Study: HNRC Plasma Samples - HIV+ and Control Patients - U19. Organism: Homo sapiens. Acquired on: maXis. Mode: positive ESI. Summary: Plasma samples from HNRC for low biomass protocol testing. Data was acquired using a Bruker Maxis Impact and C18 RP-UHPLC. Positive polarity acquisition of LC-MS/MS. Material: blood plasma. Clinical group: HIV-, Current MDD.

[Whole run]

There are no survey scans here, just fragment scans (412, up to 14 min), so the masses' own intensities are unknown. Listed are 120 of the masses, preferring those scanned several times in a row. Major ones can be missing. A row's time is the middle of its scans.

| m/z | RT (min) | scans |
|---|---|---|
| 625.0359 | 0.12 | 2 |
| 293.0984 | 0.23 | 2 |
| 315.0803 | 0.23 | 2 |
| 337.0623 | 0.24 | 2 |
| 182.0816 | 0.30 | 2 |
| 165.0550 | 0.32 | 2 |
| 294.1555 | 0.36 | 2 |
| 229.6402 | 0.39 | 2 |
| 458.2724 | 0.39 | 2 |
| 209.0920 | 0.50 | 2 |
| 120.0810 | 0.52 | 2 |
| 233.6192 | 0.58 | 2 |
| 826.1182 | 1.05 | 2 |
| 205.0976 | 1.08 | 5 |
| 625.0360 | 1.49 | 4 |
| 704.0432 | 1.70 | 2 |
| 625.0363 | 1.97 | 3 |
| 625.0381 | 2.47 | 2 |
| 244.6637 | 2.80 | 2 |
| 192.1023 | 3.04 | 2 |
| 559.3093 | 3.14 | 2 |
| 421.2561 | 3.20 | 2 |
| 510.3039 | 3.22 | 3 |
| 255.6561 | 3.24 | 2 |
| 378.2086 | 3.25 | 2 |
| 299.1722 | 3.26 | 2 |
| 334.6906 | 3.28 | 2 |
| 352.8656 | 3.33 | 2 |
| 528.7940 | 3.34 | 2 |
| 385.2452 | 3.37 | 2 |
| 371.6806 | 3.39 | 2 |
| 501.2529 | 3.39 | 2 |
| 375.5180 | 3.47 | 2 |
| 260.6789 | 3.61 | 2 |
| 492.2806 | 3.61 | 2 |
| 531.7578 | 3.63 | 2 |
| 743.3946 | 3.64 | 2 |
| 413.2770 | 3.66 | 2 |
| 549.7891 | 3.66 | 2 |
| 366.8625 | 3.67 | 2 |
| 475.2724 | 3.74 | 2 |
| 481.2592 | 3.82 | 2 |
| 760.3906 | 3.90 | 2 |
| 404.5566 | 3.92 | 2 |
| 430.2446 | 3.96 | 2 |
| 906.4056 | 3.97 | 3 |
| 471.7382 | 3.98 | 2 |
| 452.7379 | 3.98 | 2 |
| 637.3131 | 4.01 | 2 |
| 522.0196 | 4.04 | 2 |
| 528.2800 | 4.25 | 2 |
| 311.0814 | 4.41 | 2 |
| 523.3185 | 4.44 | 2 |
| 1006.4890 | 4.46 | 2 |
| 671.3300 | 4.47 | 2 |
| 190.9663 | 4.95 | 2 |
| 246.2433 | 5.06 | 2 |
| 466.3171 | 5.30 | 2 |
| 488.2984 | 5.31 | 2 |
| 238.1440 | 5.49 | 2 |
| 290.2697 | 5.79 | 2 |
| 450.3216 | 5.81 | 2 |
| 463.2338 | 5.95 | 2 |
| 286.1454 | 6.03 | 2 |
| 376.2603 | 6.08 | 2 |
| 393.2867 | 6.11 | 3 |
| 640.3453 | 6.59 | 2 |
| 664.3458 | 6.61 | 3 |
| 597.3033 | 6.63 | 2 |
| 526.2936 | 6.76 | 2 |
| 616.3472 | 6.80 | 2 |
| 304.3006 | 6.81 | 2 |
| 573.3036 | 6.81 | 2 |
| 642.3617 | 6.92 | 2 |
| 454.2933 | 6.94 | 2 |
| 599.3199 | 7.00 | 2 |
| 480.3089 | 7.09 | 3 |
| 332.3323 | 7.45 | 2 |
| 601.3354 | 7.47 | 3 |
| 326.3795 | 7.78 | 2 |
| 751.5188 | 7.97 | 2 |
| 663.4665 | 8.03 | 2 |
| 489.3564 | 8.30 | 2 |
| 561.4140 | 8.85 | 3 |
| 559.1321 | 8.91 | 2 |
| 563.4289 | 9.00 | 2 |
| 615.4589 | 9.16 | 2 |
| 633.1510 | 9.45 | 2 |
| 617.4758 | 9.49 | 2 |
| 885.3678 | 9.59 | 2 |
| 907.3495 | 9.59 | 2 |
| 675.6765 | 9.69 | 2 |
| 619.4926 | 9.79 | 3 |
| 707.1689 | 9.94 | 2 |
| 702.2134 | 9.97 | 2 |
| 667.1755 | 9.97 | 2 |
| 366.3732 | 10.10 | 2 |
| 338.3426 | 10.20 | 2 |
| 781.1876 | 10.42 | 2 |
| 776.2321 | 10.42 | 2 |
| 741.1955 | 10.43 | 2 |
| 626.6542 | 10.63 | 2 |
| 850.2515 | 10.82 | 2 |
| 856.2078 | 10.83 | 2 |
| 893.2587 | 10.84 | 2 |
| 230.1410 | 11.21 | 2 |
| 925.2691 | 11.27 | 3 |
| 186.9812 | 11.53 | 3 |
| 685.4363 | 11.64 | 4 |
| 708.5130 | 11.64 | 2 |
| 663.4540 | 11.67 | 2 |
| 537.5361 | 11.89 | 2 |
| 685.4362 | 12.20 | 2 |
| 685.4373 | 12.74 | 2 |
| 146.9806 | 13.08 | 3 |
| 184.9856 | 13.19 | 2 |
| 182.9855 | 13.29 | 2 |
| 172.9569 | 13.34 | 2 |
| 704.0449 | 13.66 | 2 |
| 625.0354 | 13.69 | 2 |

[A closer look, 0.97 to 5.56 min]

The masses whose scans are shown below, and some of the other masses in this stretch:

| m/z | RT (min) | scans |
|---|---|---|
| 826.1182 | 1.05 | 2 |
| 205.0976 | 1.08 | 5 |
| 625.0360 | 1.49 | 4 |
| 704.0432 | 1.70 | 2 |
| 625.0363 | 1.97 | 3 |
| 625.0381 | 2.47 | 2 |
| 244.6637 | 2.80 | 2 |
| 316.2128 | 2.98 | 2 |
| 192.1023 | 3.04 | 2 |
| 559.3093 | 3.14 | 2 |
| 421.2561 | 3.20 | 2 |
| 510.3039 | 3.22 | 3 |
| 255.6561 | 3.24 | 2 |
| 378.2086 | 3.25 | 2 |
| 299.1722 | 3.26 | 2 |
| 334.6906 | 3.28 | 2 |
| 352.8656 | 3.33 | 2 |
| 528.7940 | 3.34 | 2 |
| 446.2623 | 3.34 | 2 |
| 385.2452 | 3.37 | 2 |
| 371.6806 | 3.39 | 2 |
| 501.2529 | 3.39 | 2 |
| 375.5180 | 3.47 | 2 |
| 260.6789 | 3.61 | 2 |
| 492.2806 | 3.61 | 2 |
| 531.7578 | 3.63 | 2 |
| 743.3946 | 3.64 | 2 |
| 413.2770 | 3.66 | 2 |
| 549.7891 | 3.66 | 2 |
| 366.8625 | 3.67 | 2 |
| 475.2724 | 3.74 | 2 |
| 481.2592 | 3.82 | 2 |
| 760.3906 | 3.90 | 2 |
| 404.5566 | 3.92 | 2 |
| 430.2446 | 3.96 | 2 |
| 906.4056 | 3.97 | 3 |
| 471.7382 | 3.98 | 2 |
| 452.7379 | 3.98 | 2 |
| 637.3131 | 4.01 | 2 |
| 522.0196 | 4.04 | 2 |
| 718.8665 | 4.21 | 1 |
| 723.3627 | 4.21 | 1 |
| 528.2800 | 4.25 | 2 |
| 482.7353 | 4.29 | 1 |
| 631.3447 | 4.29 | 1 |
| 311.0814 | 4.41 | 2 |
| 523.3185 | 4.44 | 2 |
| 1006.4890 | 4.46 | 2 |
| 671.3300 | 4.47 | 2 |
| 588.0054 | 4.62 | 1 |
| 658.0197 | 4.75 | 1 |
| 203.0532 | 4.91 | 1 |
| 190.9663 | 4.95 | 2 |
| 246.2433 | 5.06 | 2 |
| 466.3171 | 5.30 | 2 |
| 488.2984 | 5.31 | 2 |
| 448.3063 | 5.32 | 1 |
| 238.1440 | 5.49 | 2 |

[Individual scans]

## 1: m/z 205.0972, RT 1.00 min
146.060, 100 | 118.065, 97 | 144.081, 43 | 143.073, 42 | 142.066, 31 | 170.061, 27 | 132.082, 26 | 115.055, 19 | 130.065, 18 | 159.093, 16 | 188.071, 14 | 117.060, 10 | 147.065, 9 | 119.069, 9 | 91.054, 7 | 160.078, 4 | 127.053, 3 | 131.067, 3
C11H12N2O2, seen as [M+H]+. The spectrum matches Tryptophan, NC(Cc1c[nH]c2ccccc12)C(=O)O (MSI level 2). Belongs to Indoles and derivatives.
Annotated peaks: 91.054 = C7H7+; 115.055 = C9H7+ (C2H6N2O2 lost); 118.065 = C8H8N+ (C3H5NO2 lost); 130.065 = C9H8N+ indolylmethyl (quinolinium); 132.082 = C9H10N+ (C2H3NO2 lost); 142.066 = C10H8N+ (CH5NO2 lost); 143.073 = C10H9N+•; 144.081 = C10H10N+ (CH3NO2 lost); 146.060 = C9H8NO+ (C2H5NO lost); 159.093 = C10H11N2+ tryptophan immonium; 170.061 = C11H8NO+ (H2O + NH3 lost); 188.071 = C11H10NO2+ (NH3 lost)

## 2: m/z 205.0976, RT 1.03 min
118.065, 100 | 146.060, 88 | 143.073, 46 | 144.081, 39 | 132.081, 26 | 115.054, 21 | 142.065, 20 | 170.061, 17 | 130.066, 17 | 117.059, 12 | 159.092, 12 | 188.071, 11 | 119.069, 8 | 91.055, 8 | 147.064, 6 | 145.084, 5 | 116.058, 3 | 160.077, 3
Tryptophan, C11H12N2O2, [M+H]+, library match (level 2). SMILES c1cccc2c(CC(N)C(=O)O)c[nH]c12 A positional isomer or stereoisomer could give the same spectrum. Class: Organoheterocyclic compounds / Indoles and derivatives.
Annotated peaks: 91.055 = C7H7+; 115.054 = C9H7+ (C2H6N2O2 lost); 118.065 = C8H8N+ (C3H5NO2 lost); 130.066 = C9H8N+ indolylmethyl (quinolinium); 132.081 = C9H10N+ (C2H3NO2 lost); 142.065 = C10H8N+ (CH5NO2 lost); 143.073 = C10H9N+•; 144.081 = C10H10N+ (CH3NO2 lost); 146.060 = C9H8NO+ (C2H5NO lost); 159.092 = C10H11N2+ tryptophan immonium; 170.061 = C11H8NO+ (H2O + NH3 lost); 188.071 = C11H10NO2+ (NH3 lost)

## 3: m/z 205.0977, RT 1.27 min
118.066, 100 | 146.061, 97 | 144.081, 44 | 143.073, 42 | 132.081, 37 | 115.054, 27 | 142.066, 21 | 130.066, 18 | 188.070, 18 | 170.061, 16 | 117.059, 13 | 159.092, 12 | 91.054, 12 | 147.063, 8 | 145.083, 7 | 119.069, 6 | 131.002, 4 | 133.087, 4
[M+H]+, C11H12N2O2, C(N)(Cc1c[nH]c2ccccc12)C(=O)O, Tryptophan [level 2]. Belongs to Indoles and derivatives.
Annotated peaks: 91.054 = C7H7+; 115.054 = C9H7+ (C2H6N2O2 lost); 118.066 = C8H8N+ (C3H5NO2 lost); 132.081 = C9H10N+ (C2H3NO2 lost); 142.066 = C10H8N+ (CH5NO2 lost); 143.073 = C10H9N+•; 144.081 = C10H10N+ (CH3NO2 lost); 146.061 = C9H8NO+ (C2H5NO lost); 159.092 = C10H11N2+ tryptophan immonium; 170.061 = C11H8NO+ (H2O + NH3 lost); 188.070 = C11H10NO2+ (NH3 lost)

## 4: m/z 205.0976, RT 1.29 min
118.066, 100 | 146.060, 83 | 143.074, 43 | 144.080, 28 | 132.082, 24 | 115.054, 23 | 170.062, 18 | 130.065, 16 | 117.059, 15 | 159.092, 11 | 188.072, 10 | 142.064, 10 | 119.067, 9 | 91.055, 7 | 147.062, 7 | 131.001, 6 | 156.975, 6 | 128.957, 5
Level 2: Tryptophan | C11H12N2O2 | [M+H]+ | OC(=O)C(N)Cc1c[nH]c2ccccc12 Stereochemistry is not determined. Belongs to Organoheterocyclic compounds / Indoles and derivatives.
Annotated peaks: 91.055 = C7H7+; 115.054 = C9H7+ (C2H6N2O2 lost); 118.066 = C8H8N+ (C3H5NO2 lost); 130.065 = C9H8N+ indolylmethyl (quinolinium); 132.082 = C9H10N+ (C2H3NO2 lost); 143.074 = C10H9N+•; 144.080 = C10H10N+ (CH3NO2 lost); 146.060 = C9H8NO+ (C2H5NO lost); 159.092 = C10H11N2+ tryptophan immonium

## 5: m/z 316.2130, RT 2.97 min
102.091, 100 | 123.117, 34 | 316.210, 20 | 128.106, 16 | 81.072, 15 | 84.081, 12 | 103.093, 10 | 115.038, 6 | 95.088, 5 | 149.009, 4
C16H30NO5+; most likely C16H29NO5 as [M+H]+. No structure assigned. Confidence 0.91. Class: Fatty Acyls.
Possible structures for C16H29NO5 [M+H]+ (probability): COC(=O)CCC(=O)OCCN1C(C)(C)CC(O)CC1(C)C (11%); CC1(C)CC(OC(=O)CCCC(=O)O)CC(C)(C)N1CCO (in silico) (3%); COC(=O)CCC(=O)OC1CC(C)(C)N(CCO)C(C)(C)C1 (in silico) (3%); other (83%)
Annotated peaks: 84.081 = C5H10N+; 102.091 = C5H12NO+; 123.117 = C9H15+; 316.210 = C16H30NO5+ precursor

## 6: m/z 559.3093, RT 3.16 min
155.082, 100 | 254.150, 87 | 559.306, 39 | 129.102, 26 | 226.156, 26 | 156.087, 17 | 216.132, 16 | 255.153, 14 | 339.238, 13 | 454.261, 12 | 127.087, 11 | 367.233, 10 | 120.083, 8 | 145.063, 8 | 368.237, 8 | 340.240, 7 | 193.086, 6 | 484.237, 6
C24H43N6O9+; most likely C24H42N6O9 as [M+H]+. No structure assigned. Confidence 0.94. Class: Polypeptides.
Possible structures for C24H42N6O9 [M+H]+ (probability): CC(C)CC(NC(=O)C(NC(=O)CNC(=O)C1CCCN1)C(C)C)C(=O)NC(CO)C(=O)NC(CO)C(=O)O (23%); CCC(C)C(NC(=O)C(NC(=O)CNC(=O)C1CCCN1)C(C)C)C(=O)NC(CO)C(=O)NC(CO)C(=O)O (in silico) (4%); other (73%)
Annotated peaks: 127.087 = C6H11N2O+; 129.102 = C6H13N2O+; 155.082 = C7H11N2O2+; 193.086 = C11H13O3+; 254.150 = C12H20N3O3+; 367.233 = C17H35O8+; 559.306 = C24H43N6O9+ precursor

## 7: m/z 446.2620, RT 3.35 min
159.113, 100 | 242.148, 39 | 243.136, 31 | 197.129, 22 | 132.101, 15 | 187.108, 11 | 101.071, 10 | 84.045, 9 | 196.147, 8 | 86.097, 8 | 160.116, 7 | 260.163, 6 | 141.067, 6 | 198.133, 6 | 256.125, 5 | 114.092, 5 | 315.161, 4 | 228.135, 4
C19H36N5O7+; most likely C19H35N5O7 as [M+H]+. No structure assigned. Confidence 0.99. Class: Carboxylic acids and derivatives.
Possible structures for C19H35N5O7 [M+H]+ (probability): CC(C)CC(NC(=O)C(CCC(N)=O)NC(=O)C(NC(=O)C(N)CO)C(C)C)C(=O)O (in silico) (11%); other (89%)
Annotated peaks: 84.045 = C4H6NO+; 86.097 = C5H12N+; 101.071 = C4H9N2O+; 114.092 = C6H12NO+; 141.067 = C6H9N2O2+; 159.113 = C7H15N2O2+; 187.108 = C8H15N2O3+; 197.129 = C10H17N2O2+; 228.135 = C10H18N3O3+; 243.136 = C14H17N3O+•; 256.125 = C6H18N5O6+

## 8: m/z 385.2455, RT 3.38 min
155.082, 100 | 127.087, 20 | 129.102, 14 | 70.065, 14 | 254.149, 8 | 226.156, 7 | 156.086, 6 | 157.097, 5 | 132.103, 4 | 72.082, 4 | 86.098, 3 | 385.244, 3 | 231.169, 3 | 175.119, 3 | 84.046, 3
C18H33N4O5+; most likely C18H32N4O5 as [M+H]+. No structure assigned. Confidence 1.00. Class: Polypeptides.
Possible structures for C18H32N4O5 [M+H]+ (probability): CC(C)CC(NC(=O)C(NC(=O)CNC(=O)C1CCCN1)C(C)C)C(=O)O (in silico) (10%); CCC(C)C(NC(=O)C(NC(=O)CNC(=O)C1CCCN1)C(C)C)C(=O)O (in silico) (7%); other (83%)
Annotated peaks: 70.065 = C4H8N+; 72.082 = C4H10N+; 127.087 = C6H11N2O+; 129.102 = C6H13N2O+; 132.103 = C6H14NO2+; 155.082 = C7H11N2O2+; 157.097 = C7H13N2O2+; 226.156 = C11H20N3O2+; 254.149 = C12H20N3O3+; 385.244 = C18H33N4O5+ precursor

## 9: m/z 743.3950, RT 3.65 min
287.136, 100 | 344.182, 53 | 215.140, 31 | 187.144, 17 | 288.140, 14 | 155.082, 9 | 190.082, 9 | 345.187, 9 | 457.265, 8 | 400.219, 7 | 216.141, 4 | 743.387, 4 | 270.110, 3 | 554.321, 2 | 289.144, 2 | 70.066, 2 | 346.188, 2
C32H55N8O12+; most likely C32H54N8O12 as [M+H]+. No structure assigned. Confidence 0.95. Class: Carboxylic acids and derivatives.
Annotated peaks: 155.082 = C7H11N2O2+; 187.144 = C9H19N2O2+; 190.082 = C6H12N3O4+; 215.140 = C10H19N2O3+; 743.387 = C32H55N8O12+ precursor

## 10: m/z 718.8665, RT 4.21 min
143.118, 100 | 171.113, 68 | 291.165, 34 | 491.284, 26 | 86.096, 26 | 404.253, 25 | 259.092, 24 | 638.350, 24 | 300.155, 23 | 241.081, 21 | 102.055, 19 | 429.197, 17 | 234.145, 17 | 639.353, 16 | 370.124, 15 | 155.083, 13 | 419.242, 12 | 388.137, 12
By mass alone: 102.055 C4H8NO2+, 86.096 C5H12N+. Commonly read as 86.096 (leucine or isoleucine immonium), though other structures fit.

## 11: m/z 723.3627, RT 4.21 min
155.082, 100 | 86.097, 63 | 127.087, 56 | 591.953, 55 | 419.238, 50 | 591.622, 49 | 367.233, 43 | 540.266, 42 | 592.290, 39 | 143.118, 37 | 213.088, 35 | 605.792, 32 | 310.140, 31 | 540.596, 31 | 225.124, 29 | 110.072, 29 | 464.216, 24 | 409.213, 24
By mass alone: 155.082 C7H11N2O2+, 127.087 C6H11N2O+, 86.097 C5H12N+. Commonly read as 86.097 (leucine or isoleucine immonium), though other structures fit.

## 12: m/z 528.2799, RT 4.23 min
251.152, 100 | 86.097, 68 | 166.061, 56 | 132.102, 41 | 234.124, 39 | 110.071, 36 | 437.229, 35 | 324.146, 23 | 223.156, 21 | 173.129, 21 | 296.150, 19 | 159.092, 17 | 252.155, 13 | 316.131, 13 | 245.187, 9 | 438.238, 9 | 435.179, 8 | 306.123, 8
By mass alone: 173.129 C8H17N2O2+, 159.092 C10H11N2+, 132.102 C6H14NO2+, 110.071 C5H8N3+, 86.097 C5H12N+. Commonly read as 159.092 (tryptophan immonium), 110.071 (histidine immonium), 86.097 (leucine or isoleucine immonium), though other structures fit.

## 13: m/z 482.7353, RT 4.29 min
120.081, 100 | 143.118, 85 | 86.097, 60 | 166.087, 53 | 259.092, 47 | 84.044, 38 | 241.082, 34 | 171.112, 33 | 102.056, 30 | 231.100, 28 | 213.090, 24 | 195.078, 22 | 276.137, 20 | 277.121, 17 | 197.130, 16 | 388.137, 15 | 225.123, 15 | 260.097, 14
By mass alone: 143.118 C7H15N2O+, 120.081 C8H10N+, 102.056 C4H8NO2+, 86.097 C5H12N+, 84.044 C4H6NO+. Commonly read as 120.081 (phenylalanine immonium), 86.097 (leucine or isoleucine immonium), 84.044 (glutamate or glutamine fragment), though other structures fit.

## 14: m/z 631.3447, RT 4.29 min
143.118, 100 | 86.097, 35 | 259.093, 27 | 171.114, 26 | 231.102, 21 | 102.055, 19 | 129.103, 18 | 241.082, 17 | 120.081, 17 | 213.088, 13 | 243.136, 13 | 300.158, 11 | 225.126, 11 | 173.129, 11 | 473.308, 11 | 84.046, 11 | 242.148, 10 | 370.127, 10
By mass alone: 173.129 C8H17N2O2+, 143.118 C7H15N2O+, 129.103 C6H13N2O+, 120.081 C8H10N+, 102.055 C4H8NO2+, 86.097 C5H12N+. Commonly read as 120.081 (phenylalanine immonium), 86.097 (leucine or isoleucine immonium), though other structures fit.

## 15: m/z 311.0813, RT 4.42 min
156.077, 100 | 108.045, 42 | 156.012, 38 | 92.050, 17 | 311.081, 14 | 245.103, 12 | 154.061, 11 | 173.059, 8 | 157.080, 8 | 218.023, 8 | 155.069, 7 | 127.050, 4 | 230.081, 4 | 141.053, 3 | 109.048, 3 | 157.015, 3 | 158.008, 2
[M+H]+ of C12H14N4O4S, probably Sulfadimethoxine, COc1cc(NS(=O)(=O)c2ccc(N)cc2)nc(OC)n1. Confidence 0.79. Class: Benzene and substituted derivatives.
Possible structures for C12H14N4O4S [M+H]+ (probability): Sulfadimethoxine, COc1cc(NS(=O)(=O)c2ccc(N)cc2)nc(OC)n1 (79%); sulphamoprine, COc1cc(OC)nc(NS(=O)(=O)c2ccc(N)cc2)n1 (9%); Sulfadoxine, COc1ncnc(NS(=O)(=O)c2ccc(N)cc2)c1OC (5%); other (7%)
Annotated peaks: 92.050 = C6H6N+; 108.045 = C6H6NO+; 127.050 = C5H7N2O2+; 154.061 = C6H8N3O2+; 156.012 = C6H6NO2S+; 156.077 = C6H10N3O2+; 218.023 = C6H8N3O4S+ (C6H7N lost); 245.103 = C12H13N4O2+ (H2O2S lost); 311.081 = C12H15N4O4S+ precursor

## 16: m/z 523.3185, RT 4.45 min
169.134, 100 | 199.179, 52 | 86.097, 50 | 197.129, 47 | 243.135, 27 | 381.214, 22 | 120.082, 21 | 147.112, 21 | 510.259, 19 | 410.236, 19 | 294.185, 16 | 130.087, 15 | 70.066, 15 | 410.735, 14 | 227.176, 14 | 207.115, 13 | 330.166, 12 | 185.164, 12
By mass alone: 169.134 C9H17N2O+, 130.087 C6H12NO2+, 86.097 C5H12N+. Commonly read as 86.097 (leucine or isoleucine immonium), though other structures fit.

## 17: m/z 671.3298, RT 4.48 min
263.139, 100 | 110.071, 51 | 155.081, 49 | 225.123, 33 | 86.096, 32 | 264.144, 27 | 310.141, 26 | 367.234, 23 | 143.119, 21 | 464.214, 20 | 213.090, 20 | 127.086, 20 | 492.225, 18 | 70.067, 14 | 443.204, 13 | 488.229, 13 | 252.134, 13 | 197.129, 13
By mass alone: 110.071 C5H8N3+, 86.096 C5H12N+. Commonly read as 110.071 (histidine immonium), 86.096 (leucine or isoleucine immonium), though other structures fit.

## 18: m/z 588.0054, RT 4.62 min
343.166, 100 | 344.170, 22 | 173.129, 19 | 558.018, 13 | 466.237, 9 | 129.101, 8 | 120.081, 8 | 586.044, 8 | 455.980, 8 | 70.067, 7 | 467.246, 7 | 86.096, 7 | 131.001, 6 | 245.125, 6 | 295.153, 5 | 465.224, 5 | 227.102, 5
By mass alone: 120.081 C8H10N+, 86.096 C5H12N+.

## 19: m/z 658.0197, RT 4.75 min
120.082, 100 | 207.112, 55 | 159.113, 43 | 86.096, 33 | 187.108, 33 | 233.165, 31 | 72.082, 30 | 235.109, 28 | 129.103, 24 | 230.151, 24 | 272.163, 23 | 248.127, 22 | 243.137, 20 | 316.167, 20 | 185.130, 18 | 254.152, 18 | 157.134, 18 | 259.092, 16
By mass alone: 159.113 C7H15N2O2+, 157.134 C8H17N2O+, 129.103 C6H13N2O+, 86.096 C5H12N+. Commonly read as 86.096 (leucine or isoleucine immonium), though other structures fit.

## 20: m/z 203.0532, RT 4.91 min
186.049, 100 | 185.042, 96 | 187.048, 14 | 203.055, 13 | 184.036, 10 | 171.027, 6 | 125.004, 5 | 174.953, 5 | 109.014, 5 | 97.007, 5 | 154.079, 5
The ion is C12H11OS+. A better scan would help confirm this.

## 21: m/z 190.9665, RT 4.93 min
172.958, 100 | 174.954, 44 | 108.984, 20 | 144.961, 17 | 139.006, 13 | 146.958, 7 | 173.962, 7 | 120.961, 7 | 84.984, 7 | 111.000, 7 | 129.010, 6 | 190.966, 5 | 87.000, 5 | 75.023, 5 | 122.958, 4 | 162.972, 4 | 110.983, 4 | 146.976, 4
C7H5Cl2O2+; most likely C7H4Cl2O2 as [M+H]+. No structure assigned.

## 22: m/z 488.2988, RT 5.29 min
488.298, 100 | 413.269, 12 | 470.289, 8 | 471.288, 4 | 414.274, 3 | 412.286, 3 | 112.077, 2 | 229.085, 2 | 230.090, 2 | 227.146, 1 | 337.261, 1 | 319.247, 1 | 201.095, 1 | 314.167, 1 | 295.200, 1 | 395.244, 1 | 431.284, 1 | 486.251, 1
[M+Na]+ of C26H43NO6; probably glycocholic acid, CC(CCC(=O)NCC(=O)O)C1CCC2C3C(O)CC4CC(O)CCC4(C)C3CC(O)C12C or a near isomer. Confidence 0.75. Class: Steroids and steroid derivatives.
Possible structures for C26H43NO6 [M+Na]+ (probability): glycocholic acid, CC(CCC(=O)NCC(=O)O)C1CCC2C3C(O)CC4CC(O)CCC4(C)C3CC(O)C12C (36%); CC(CCC(=O)NCC(=O)O)C1CCC2C3CC(O)C4CC(O)CCC4(C)C3CC(O)C12C (11%); CC(CCC(=O)NCC(=O)O)C1CCC2C3(O)CCC4CC(O)CCC4(C)C3CC(O)C12C (5%); other (48%)
Annotated peaks: 112.077 = C6H10NO+; 229.085 = C14H13O3+; 337.261 = C20H35NO3+•; 395.244 = C22H35O6+ (C4H8NNa lost); 412.286 = C26H38NO3+; 470.289 = C26H41NNaO5+ (H2O lost); 488.298 = C26H43NNaO6+ precursor

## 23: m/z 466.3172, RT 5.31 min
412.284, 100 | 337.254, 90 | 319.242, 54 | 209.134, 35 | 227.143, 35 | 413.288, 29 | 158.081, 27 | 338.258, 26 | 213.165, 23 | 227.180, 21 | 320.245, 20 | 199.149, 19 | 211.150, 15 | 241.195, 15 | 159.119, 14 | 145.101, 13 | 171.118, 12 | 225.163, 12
Comes out with scan 22, and the two masses fit one molecule, C26H43NO6, as [M+Na]+ there and [M+H]+ here. Putatively glycocholic acid (C26H43NO6, [M+H]+): CC(CCC(=O)NCC(=O)O)C1CCC2C3C(O)CC4CC(O)CCC4(C)C3CC(O)C12C. Belongs to Steroids and steroid derivatives.
Annotated peaks: 145.101 = C11H13+; 158.081 = C7H12NO3+; 171.118 = C13H15+; 199.149 = C15H19+; 209.134 = C16H17+; 213.165 = C16H21+; 225.163 = C17H21+; 227.143 = C16H19O+; 227.180 = C17H23+; 241.195 = C18H25+; 319.242 = C24H31+; 337.254 = C24H33O+; 412.284 = C26H38NO3+ (3 H2O lost)

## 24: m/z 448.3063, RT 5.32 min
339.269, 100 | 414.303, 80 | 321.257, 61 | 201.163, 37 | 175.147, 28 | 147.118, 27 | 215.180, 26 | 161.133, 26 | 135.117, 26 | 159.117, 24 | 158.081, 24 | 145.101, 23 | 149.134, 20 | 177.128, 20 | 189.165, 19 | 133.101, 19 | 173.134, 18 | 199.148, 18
Tentatively glycocholic acid, CC(CCC(=O)NCC(=O)O)C1CCC2C3C(O)CC4CC(O)CCC4(C)C3CC(O)C12C or a related isomer (C26H43NO6, [M+H-H2O]+). Confidence 0.66. Class: Steroids and steroid derivatives.
Annotated peaks: 133.101 = C10H13+; 135.117 = C10H15+; 145.101 = C11H13+; 158.081 = C7H12NO3+; 159.117 = C12H15+; 161.133 = C12H17+; 175.147 = C13H19+; 177.128 = C12H17O+; 189.165 = C14H21+; 199.148 = C15H19+; 201.163 = C15H21+; 215.180 = C16H23+; 321.257 = C24H33+; 339.269 = C24H35O+

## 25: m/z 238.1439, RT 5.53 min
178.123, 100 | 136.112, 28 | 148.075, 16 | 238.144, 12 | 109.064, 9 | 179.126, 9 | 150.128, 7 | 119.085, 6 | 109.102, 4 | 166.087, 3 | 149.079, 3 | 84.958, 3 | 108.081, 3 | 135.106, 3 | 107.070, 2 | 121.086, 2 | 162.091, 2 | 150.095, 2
C13H20NO3+; most likely C13H19NO3 as [M+H]+. No structure assigned. Confidence 0.85.
Annotated peaks: 109.064 = C7H9O+; 119.085 = C9H11+; 136.112 = C9H14N+; 148.075 = C9H10NO+ (C4H10O2 lost); 150.128 = C10H16N+ (C3H4O3 lost); 178.123 = C11H16NO+ (C2H4O2 lost); 238.144 = C13H20NO3+ precursor

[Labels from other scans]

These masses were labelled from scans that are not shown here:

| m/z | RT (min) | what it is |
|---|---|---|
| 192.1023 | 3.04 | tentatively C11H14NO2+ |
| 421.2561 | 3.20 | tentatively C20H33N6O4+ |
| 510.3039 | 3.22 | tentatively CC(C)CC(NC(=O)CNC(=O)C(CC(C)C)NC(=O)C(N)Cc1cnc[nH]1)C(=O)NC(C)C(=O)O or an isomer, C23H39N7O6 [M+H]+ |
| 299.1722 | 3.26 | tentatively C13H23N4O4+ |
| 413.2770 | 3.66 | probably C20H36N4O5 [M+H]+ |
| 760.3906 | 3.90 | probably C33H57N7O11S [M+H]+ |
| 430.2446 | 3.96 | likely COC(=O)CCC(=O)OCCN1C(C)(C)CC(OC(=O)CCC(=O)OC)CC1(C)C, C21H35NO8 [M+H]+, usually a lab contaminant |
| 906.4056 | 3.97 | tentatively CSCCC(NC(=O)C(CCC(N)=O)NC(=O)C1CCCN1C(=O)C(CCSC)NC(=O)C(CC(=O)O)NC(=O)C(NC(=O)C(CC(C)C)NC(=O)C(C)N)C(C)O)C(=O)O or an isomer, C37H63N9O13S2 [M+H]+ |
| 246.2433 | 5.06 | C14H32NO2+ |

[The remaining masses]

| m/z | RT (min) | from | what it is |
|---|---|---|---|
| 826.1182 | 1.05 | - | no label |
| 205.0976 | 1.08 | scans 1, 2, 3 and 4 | putatively Tryptophan, C11H12N2O2 [M+H]+ |
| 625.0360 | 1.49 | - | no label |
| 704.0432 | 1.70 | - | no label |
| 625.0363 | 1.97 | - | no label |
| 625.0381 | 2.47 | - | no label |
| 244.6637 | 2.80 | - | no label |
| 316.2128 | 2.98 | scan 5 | probably C16H29NO5 [M+H]+ |
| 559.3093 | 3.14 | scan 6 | probably C24H42N6O9 [M+H]+ |
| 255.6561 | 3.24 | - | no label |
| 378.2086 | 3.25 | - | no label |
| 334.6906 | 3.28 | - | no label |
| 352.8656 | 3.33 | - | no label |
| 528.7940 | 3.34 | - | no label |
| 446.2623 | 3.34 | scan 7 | probably C19H35N5O7 [M+H]+ |
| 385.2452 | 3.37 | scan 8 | probably C18H32N4O5 [M+H]+ |
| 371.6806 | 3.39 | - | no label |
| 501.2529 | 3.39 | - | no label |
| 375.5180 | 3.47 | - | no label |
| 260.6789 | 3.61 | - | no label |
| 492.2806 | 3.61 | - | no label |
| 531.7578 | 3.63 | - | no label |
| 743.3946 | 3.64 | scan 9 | probably C32H54N8O12 [M+H]+ |
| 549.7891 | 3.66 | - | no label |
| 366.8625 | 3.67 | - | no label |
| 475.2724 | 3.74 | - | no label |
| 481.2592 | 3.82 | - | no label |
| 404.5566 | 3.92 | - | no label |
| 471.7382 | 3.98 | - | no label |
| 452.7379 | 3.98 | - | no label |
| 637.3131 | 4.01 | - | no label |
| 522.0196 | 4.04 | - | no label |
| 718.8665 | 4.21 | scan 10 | no label |
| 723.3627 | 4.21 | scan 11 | no label |
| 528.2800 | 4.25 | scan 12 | no label |
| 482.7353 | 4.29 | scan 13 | no label |
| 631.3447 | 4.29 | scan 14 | no label |
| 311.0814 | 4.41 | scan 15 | likely Sulfadimethoxine, C12H14N4O4S [M+H]+, often an added standard |
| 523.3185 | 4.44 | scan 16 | no label |
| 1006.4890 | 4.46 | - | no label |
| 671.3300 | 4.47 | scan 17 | no label |
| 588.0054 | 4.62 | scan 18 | no label |
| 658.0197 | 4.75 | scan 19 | no label |
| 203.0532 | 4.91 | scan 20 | probably C12H11OS+ |
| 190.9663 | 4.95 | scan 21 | probably C7H4Cl2O2 [M+H]+ |
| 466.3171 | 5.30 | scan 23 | putatively glycocholic acid, C26H43NO6 [M+H]+ |
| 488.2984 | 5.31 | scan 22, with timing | probably [M+Na]+ of the molecule that gives 466.3171 (putatively glycocholic acid) |
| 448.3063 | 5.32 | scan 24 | tentatively glycocholic acid or an isomer, C26H43NO6 [M+H-H2O]+ |
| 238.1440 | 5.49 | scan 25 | probably C13H19NO3 [M+H]+ |

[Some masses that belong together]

- At 5.30 min, 2 masses probably come from one molecule, putatively glycocholic acid (C26H43NO6): 466.3171 [M+H]+ and 488.2984 [M+Na]+.